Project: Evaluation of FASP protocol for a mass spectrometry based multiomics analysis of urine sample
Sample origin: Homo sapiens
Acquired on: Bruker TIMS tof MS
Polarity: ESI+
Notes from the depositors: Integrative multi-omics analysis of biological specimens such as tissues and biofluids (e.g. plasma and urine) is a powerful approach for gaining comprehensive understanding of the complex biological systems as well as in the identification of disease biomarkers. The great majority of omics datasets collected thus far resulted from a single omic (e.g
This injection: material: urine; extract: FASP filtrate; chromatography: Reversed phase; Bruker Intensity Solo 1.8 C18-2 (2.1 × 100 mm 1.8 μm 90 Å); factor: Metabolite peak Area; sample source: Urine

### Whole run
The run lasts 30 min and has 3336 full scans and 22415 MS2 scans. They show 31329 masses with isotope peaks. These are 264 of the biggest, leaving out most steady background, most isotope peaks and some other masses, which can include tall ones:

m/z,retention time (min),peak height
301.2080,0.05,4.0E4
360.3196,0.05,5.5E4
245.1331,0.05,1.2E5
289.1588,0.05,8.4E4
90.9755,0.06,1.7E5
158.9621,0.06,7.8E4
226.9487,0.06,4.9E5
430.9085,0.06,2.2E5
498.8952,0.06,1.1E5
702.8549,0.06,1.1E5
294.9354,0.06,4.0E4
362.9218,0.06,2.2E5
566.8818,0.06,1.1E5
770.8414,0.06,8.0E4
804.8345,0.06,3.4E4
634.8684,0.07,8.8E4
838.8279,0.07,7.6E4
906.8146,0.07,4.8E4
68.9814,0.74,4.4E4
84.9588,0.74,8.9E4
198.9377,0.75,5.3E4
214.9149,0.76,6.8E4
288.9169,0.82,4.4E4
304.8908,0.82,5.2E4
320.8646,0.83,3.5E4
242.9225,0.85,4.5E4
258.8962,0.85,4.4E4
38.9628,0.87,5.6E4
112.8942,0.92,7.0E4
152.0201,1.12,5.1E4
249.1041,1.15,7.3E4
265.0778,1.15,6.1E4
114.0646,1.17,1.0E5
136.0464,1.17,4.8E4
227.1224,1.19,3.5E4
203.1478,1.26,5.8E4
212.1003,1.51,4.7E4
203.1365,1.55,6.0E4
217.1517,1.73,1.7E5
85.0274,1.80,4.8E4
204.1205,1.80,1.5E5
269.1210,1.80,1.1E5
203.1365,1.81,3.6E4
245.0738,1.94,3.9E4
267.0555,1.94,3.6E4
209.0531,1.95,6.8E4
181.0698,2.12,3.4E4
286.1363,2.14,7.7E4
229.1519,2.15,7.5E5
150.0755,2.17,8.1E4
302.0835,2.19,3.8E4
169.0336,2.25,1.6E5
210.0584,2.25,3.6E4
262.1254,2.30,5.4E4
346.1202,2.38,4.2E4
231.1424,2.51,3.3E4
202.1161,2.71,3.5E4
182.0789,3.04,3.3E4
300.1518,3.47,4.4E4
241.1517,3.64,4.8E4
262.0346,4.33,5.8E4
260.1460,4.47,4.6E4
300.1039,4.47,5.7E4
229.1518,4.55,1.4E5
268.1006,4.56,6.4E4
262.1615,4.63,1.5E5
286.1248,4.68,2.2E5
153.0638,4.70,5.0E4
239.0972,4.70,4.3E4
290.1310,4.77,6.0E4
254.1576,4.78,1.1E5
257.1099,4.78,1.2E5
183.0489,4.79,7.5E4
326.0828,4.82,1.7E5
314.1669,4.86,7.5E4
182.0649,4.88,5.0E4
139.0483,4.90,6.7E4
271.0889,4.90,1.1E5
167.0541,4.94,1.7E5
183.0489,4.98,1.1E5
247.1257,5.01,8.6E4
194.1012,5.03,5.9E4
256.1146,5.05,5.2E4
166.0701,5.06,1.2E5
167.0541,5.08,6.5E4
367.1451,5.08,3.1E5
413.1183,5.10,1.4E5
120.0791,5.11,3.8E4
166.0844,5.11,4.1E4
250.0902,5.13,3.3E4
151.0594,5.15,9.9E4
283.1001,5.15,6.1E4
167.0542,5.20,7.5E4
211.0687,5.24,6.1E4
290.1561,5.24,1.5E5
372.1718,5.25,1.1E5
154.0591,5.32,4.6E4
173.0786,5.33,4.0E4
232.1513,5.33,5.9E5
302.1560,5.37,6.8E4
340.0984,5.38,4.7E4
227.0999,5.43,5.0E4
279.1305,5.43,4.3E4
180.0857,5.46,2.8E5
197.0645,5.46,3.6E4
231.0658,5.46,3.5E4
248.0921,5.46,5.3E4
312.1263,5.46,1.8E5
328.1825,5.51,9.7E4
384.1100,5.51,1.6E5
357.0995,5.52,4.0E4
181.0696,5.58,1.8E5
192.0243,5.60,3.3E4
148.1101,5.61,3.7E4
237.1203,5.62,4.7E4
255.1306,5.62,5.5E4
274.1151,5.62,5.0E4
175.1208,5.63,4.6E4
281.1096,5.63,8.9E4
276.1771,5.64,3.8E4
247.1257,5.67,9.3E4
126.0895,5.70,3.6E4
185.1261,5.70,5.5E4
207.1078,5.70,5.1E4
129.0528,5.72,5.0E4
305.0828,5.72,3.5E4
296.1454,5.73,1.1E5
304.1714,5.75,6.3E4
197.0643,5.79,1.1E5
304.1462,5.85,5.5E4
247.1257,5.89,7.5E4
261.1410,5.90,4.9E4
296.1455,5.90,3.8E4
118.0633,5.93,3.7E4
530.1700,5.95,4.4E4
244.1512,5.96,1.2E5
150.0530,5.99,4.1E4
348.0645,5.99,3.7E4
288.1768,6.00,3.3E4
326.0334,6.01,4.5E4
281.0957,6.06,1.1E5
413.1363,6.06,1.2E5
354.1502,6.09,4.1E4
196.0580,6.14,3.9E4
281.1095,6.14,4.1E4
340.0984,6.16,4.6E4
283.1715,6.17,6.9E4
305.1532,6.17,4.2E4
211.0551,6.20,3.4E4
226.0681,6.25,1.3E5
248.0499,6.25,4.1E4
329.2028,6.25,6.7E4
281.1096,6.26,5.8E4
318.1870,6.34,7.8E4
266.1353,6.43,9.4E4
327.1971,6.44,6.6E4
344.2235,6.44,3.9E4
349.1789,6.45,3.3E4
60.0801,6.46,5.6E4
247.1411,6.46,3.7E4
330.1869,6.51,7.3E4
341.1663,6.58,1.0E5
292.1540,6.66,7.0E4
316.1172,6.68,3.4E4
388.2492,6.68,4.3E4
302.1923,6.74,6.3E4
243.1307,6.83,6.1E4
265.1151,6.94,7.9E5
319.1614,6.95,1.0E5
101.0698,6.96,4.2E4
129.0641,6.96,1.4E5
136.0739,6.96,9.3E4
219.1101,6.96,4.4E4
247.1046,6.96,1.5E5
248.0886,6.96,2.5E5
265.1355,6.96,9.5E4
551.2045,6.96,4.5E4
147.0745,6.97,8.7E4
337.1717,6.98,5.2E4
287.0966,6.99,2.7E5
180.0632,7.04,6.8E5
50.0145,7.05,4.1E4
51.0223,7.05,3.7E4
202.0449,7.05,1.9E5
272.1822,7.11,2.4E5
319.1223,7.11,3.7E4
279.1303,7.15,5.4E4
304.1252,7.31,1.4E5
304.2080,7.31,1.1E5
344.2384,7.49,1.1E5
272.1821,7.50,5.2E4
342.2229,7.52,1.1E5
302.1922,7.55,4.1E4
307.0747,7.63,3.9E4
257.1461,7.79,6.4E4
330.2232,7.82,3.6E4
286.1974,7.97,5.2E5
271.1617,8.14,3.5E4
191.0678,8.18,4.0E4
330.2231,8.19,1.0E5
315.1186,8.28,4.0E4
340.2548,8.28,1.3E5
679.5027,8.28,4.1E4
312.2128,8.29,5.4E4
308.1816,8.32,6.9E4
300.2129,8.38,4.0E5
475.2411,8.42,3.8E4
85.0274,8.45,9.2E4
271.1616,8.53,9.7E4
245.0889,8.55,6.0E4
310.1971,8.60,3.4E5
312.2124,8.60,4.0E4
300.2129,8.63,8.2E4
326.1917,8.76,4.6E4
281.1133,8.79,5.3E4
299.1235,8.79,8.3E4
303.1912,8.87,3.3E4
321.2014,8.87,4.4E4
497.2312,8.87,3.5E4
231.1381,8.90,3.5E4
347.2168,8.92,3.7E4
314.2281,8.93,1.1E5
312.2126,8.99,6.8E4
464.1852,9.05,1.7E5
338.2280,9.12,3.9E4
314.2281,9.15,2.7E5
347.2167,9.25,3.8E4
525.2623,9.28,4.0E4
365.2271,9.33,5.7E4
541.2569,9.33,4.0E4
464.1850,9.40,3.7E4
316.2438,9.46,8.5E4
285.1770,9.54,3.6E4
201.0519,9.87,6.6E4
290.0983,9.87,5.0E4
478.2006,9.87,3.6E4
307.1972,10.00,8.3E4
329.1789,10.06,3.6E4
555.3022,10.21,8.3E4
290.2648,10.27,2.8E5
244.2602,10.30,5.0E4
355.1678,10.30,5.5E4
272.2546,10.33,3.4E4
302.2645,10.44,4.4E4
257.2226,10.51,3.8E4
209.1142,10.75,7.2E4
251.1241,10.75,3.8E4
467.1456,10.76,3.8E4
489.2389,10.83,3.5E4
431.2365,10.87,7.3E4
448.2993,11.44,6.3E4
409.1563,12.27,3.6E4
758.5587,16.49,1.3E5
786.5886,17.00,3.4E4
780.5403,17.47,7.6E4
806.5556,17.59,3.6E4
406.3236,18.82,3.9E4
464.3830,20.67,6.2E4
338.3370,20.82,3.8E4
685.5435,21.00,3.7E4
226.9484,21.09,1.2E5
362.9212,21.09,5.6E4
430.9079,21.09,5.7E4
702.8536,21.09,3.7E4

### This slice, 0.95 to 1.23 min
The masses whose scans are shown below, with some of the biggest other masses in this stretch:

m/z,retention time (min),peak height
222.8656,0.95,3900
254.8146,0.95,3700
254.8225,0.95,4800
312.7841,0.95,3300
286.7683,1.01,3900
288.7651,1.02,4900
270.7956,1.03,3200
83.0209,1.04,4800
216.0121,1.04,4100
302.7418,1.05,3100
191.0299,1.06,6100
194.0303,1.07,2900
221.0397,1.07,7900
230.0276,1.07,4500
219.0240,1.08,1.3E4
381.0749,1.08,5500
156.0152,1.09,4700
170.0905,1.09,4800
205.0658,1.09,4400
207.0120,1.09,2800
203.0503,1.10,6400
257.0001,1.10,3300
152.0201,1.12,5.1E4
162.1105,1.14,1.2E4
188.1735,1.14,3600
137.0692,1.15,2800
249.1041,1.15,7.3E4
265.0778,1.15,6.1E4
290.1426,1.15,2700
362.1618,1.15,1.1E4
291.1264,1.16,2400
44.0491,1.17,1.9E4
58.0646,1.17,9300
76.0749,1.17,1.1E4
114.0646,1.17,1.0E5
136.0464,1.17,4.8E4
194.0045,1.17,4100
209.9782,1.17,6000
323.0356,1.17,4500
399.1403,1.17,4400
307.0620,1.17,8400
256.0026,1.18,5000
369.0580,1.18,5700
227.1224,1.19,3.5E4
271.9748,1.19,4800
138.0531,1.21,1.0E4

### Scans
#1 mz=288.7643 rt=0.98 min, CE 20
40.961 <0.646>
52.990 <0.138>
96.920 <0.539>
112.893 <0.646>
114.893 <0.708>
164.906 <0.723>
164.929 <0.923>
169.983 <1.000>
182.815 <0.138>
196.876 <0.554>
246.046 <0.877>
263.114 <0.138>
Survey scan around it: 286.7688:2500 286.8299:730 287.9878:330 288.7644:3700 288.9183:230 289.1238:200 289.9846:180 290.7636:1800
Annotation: Reads as inorganic or metal-containing ion. (p = 0.65)

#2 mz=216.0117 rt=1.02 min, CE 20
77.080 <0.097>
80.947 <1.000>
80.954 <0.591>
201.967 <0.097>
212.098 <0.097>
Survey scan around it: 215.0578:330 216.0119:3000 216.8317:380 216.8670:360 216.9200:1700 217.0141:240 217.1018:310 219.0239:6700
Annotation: Reads as inorganic or metal-containing ion. (p = 0.65)

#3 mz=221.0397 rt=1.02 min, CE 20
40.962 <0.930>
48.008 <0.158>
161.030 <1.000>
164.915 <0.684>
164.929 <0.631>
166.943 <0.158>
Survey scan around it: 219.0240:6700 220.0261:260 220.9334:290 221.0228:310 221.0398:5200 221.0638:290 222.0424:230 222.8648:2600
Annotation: Reads as inorganic or metal-containing ion. (p = 0.65)

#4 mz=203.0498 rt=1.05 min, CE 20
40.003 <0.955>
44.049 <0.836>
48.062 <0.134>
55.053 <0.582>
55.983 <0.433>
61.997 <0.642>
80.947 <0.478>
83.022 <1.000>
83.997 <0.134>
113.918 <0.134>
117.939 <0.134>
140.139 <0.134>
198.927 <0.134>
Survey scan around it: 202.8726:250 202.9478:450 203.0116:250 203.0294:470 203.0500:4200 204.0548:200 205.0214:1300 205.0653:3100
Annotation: Low-mass fragments fit 83.022 C3H3N2O+, 44.049 C2H6N+. No formula scored well. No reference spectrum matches.

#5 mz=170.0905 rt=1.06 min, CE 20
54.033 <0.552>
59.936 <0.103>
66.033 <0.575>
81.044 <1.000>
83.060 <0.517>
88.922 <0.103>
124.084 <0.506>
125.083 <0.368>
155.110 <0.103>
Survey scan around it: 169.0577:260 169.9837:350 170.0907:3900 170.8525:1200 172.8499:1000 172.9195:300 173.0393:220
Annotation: Likely formula C7H11N3O2 ([M+H]+, ion C7H12N3O2+). (p = 0.98).
Ranked candidates for C7H11N3O2 [M+H]+:
1-Methyl-L-histidine, Cn1cnc(CC(N)C(=O)O)c1, p=34%
4-[(2R)-2-aminopropyl]imidazole-1-carboxylic acid, CC(N)Cc1cn(C(=O)O)cn1, p=5%
3-methylhistidine, Cn1cncc1CC(N)C(=O)O, p=3%
none of these, p=58%
Peak formulas, by exact mass:
54.033 = C3H4N+
66.033 = C4H4N+
81.044 = C4H5N2+ (C3H7NO2 lost)
83.060 = C4H7N2+ (C3H5NO2 lost)

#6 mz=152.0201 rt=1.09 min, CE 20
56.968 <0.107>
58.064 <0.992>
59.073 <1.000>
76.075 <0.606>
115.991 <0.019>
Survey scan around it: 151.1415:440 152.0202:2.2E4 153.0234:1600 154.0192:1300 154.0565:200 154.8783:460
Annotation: The ion is C4H7KN3O+. This ion alone may not settle the call. Much of the strong signal is not assigned to this ion.

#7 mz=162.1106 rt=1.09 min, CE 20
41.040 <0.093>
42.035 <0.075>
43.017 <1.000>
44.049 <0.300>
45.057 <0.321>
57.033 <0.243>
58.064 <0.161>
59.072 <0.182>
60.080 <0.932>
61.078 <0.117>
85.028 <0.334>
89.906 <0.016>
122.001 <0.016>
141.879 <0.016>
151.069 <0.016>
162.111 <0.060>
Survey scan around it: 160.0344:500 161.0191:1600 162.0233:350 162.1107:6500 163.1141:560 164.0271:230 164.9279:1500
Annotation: The ion is C7H16NO3+. (p = 1.00). Class: Organonitrogen compounds.
Peak formulas, by exact mass:
41.040 = C3H5+
42.035 = C2H4N+
43.017 = C2H3O+
44.049 = C2H6N+
57.033 = C3H5O+
58.064 = C3H8N+
60.080 = C3H10N+
85.028 = C4H5O2+
162.111 = precursor

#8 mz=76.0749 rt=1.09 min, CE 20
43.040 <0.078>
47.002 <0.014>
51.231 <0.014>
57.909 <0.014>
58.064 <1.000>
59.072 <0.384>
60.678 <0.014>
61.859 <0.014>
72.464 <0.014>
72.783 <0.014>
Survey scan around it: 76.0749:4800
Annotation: [M+H]+ of C3H9NO; a weak lead is Trimethylamine N-oxide, C[N+](C)(C)[O-] or something close to it. (p = 0.53). Class: Organonitrogen compounds.
Ranked candidates:
Trimethylamine N-oxide, C[N+](C)(C)[O-] as [M+H]+, p=48%
Hydroxytrimethylaminium, C[N+](C)(C)O as [M]+, p=4%
none of these, p=48%
Peak formulas, by exact mass:
58.064 = C3H8N+ (H2O lost)

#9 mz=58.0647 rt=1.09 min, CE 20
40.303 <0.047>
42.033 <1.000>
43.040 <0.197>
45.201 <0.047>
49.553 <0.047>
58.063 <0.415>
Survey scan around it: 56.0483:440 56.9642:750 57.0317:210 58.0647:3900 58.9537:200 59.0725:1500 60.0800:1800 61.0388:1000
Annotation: Comes out with scan 8, and together they fit one molecule, C3H9NO, as [M+H]+ there and [M+H-H2O]+ here. So this ion is probably C3H8N+.
Ranked candidates:
Allylamine, C=CCN as [M+H]+, p=9%
1-Amino-2-propanol, CC(O)CN as [M+H-H2O]+, p=6%
Propyleneimine, CC1CN1 as [M+H]+, p=6%
Azetidine, C1CNC1 as [M+H]+, p=4%
Cyclopropylamine, NC1CC1 as [M+H]+, p=3%
none of these, p=72%
Peak formulas, by exact mass:
42.033 = C2H4N+ (CH4 lost)
58.063 = precursor

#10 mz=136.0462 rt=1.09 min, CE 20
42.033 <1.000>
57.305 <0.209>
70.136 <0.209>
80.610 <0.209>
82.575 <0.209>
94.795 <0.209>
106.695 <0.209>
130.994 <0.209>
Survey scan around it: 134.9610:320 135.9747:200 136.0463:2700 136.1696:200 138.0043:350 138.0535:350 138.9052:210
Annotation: The ion is C4H7N3NaO+. This ion alone may not settle the call. Much of the strong signal is not assigned to this ion.

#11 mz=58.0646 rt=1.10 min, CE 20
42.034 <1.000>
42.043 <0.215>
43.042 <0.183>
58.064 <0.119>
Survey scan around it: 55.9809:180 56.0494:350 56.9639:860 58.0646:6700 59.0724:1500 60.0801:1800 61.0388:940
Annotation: Appears at about the same time as scan 8, and together they fit one molecule, C3H9NO, as [M+H]+ there and [M+H-H2O]+ here. The ion is then C3H8N+.
Peak formulas, by exact mass:
42.034 = C2H4N+ (CH4 lost)
58.064 = precursor

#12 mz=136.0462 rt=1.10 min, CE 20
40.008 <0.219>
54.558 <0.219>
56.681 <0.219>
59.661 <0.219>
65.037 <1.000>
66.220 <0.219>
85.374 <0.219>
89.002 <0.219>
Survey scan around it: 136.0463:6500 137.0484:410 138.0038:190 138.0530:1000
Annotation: The ion is C4H7N3NaO+. This ion alone may not settle the call. Much of the strong signal is not assigned to this ion.

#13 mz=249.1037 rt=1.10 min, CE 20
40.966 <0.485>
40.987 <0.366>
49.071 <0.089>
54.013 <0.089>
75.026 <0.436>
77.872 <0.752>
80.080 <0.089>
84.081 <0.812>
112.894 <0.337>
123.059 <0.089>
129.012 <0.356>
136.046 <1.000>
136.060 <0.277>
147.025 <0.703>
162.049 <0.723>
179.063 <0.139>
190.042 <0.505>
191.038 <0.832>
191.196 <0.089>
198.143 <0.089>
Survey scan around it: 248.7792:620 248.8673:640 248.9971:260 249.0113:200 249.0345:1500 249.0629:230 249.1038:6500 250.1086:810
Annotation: Elutes with scan 6, and together they fit one molecule, C4H7N3O, as [M+K]+ there and [2M+Na]+ here. That would make the ion C8H14N6NaO2+.

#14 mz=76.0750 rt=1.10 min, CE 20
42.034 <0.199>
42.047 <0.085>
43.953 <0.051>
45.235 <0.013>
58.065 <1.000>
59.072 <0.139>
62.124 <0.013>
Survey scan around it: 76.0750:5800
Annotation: [M+H]+ of C3H9NO, probably Trimethylamine N-oxide, C[N+](C)(C)[O-]. (p = 0.86).
Ranked candidates for C3H9NO [M+H]+:
Trimethylamine N-oxide, C[N+](C)(C)[O-], p=86%
none of these, p=14%
Peak formulas, by exact mass:
42.034 = C2H4N+
58.065 = C3H8N+ (H2O lost)

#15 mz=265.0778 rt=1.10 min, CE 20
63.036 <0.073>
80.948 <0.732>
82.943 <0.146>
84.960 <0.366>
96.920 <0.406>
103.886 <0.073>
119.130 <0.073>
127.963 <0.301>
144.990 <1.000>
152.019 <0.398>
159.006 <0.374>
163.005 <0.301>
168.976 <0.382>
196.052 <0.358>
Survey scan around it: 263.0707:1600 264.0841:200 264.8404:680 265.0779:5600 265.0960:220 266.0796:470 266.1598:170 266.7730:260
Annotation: Appears at about the same time as scan 6, and the two masses fit one molecule, C4H7N3O, as [M+K]+ there and [2M+K]+ here. That would make the ion C8H14KN6O2+.

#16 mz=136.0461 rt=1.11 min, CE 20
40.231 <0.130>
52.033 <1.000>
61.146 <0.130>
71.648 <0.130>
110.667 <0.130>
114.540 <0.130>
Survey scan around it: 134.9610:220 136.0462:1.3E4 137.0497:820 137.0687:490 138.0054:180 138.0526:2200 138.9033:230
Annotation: The ion is C4H7N3NaO+. This ion alone may not settle the call. Much of the strong signal is not assigned to this ion.

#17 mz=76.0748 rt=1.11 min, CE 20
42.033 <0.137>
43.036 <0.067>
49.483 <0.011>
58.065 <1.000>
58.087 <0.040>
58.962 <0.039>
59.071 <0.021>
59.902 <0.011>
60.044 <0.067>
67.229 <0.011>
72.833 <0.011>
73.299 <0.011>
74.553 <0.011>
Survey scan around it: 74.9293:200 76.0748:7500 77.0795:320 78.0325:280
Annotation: [M+H]+ of C3H9NO, probably Trimethylamine N-oxide, C[N+](C)(C)[O-]. (p = 0.83). Class: Organonitrogen compounds.
Ranked candidates for C3H9NO [M+H]+:
Trimethylamine N-oxide, C[N+](C)(C)[O-], p=83%
none of these, p=17%
Peak formulas, by exact mass:
42.033 = C2H4N+
58.065 = C3H8N+ (H2O lost)
60.044 = C2H6NO+ (CH4 lost)

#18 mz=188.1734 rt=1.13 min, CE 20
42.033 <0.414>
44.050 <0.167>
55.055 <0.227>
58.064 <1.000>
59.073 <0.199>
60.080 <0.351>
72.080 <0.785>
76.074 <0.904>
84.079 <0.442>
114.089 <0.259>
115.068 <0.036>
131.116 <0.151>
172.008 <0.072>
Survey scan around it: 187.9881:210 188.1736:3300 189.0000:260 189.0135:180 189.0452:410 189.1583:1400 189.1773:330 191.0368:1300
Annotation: Best ion formula, uncertain: C9H22N3O+. (p = 0.64).
Ranked candidates for C9H21N3O [M+H]+:
NCCCCNCCCCNC=O (in silico), p=10%
N8-Acetylspermidine, CC(=O)NCCCCNCCCN, p=3%
none of these, p=87%
Peak formulas, by exact mass:
42.033 = C2H4N+
44.050 = C2H6N+
55.055 = C4H7+
58.064 = C3H8N+
60.080 = C3H10N+
72.080 = C4H10N+
76.074 = C3H10NO+
84.079 = C5H10N+
114.089 = C6H12NO+ (C3H10N2 lost)
131.116 = C6H15N2O+ (C3H7N lost)

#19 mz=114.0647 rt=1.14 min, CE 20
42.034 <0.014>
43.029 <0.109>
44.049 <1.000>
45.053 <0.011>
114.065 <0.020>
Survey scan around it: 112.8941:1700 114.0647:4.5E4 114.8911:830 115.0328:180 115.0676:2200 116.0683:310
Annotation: Comes out with scan 10, and together they fit one molecule, C4H7N3O, as [M+Na]+ there and [M+H]+ here. That would make the ion C4H8N3O+.
Peak formulas, by exact mass:
44.049 = C2H6N+ (C2H2N2O lost)
114.065 = precursor

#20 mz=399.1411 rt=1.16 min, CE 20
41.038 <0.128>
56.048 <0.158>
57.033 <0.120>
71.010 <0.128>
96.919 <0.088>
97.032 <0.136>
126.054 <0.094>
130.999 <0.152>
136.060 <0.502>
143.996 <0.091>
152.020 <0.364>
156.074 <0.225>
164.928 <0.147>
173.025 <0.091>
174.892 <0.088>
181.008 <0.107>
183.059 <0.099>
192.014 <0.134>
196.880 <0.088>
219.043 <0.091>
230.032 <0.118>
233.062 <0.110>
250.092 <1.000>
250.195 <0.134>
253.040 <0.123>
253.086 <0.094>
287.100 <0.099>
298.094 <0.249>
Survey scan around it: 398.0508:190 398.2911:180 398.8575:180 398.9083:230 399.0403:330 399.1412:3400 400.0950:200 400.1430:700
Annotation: Tentatively S-adenosyl-L-methionine, C[S+](CCC(N)C(=O)O)CC1OC(n2cnc3c(N)ncnc32)C(O)C1O (C15H23N6O5S, [M]+). (p = 0.61). Class: 5'-deoxyribonucleosides.
Ranked candidates for C15H23N6O5S [M]+:
S-adenosyl-L-methionine, C[S+](CCC(N)C(=O)O)CC1OC(n2cnc3c(N)ncnc32)C(O)C1O, p=61%
none of these, p=39%
Peak formulas, by exact mass:
41.038 = C3H5+
56.048 = C3H6N+
57.033 = C3H5O+
126.054 = C6H8NO2+
173.025 = C7H9O3S+
230.032 = C6H8N5O3S+
250.092 = C10H12N5O3+
253.086 = C9H13N6OS+

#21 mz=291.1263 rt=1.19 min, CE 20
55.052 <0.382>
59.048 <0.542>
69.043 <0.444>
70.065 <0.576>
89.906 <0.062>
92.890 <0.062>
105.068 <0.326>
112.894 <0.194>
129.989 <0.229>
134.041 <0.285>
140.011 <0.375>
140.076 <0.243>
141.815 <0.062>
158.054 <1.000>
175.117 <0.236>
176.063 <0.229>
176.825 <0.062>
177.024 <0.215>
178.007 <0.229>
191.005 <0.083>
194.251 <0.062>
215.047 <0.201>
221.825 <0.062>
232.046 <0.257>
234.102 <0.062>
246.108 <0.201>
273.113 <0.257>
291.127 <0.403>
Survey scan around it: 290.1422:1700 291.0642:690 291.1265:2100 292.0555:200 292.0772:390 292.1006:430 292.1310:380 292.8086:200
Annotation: Tentatively Argininosuccinic acid, N=C(NCCCC(N)C(=O)O)NC(CC(=O)O)C(=O)O (C10H18N4O6, [M+H]+). (p = 0.52). Class: Carboxylic acids and derivatives. A better scan would help confirm this.
Ranked candidates for C10H18N4O6 [M+H]+:
Argininosuccinic acid, N=C(NCCCC(N)C(=O)O)NC(CC(=O)O)C(=O)O, p=57%
none of these, p=43%
Peak formulas, by exact mass:
55.052 = C4H7+
59.048 = C3H7O+
69.043 = C3H5N2+
70.065 = C4H8N+
105.068 = C8H9+
158.054 = C5H8N3O3+
175.117 = C6H15N4O2+
178.007 = C3H4N3O6+
246.108 = C9H16N3O5+ (CH3NO lost)
291.127 = precursor

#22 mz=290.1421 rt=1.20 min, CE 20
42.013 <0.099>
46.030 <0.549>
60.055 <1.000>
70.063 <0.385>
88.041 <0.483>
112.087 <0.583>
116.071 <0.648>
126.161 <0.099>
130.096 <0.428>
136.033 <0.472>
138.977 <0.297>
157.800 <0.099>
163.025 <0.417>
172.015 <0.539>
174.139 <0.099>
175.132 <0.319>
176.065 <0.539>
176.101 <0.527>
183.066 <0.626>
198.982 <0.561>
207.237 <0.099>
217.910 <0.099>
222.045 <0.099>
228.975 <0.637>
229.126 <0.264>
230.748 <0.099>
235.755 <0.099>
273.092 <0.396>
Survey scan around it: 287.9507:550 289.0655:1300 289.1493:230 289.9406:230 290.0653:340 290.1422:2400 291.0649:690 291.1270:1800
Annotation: Low-mass fragments fit 116.071 C5H10NO2+, 88.041 C3H6NO2+. No formula scored well. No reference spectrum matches.

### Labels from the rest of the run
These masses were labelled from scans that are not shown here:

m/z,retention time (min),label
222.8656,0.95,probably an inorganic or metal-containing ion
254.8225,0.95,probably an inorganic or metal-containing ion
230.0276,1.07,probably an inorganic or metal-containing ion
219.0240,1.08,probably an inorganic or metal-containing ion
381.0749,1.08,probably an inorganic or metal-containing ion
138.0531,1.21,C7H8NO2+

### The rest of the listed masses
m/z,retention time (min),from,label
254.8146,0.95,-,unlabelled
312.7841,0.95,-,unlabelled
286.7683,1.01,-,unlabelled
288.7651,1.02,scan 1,probably an inorganic or metal-containing ion
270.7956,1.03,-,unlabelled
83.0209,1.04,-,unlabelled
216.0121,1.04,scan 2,probably an inorganic or metal-containing ion
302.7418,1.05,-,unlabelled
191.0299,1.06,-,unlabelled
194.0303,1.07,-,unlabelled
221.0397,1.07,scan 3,probably an inorganic or metal-containing ion
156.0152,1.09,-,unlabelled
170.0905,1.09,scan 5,probably C7H11N3O2 [M+H]+
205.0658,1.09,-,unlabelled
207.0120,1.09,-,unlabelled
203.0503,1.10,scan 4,unlabelled
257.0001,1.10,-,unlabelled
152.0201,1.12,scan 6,probably C4H7KN3O+ (the spectrum may be mixed)
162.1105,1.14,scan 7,C7H16NO3+
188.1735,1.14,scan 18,tentatively C9H22N3O+
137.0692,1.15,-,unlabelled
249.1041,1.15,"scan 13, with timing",probably [2M+Na]+ of the molecule that gives 114.0646 (C4H7N3O)
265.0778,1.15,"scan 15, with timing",probably [2M+K]+ of the molecule that gives 114.0646 (C4H7N3O)
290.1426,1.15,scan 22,unlabelled
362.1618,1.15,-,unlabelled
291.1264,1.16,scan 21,"tentatively Argininosuccinic acid, C10H18N4O6 [M+H]+"
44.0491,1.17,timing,probably an in-source fragment of the molecule that gives 114.0646 (C4H7N3O)
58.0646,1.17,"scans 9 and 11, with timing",probably [M+H-H2O]+ of the molecule that gives 76.0749 (likely Trimethylamine N-oxide)
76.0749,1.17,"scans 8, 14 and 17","likely Trimethylamine N-oxide, C3H9NO [M+H]+"
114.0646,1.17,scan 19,"C4H8N3O+, which with 136.0464, 227.1224, 249.1041, 265.0778 and 44.0491 fits [M+H]+ of C4H7N3O"
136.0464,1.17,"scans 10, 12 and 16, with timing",probably [M+Na]+ of the molecule that gives 114.0646 (C4H7N3O)
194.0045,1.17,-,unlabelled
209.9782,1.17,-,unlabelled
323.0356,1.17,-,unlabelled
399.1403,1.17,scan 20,"tentatively S-adenosyl-L-methionine, C15H23N6O5S [M]+"
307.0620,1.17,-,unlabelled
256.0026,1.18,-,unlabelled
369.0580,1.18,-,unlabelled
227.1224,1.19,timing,probably [2M+H]+ of the molecule that gives 114.0646 (C4H7N3O)
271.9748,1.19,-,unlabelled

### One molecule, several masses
- At 1.17 min, 2 masses probably come from one molecule, likely Trimethylamine N-oxide (C3H9NO): 76.0749 [M+H]+ and 58.0646 [M+H-H2O]+.
- At 1.17 min, 6 masses probably come from one molecule, C4H7N3O: 114.0646 [M+H]+, 136.0464 [M+Na]+, 227.1224 [2M+H]+, 249.1041 [2M+Na]+, 265.0778 [2M+K]+ and 44.0491 fragment.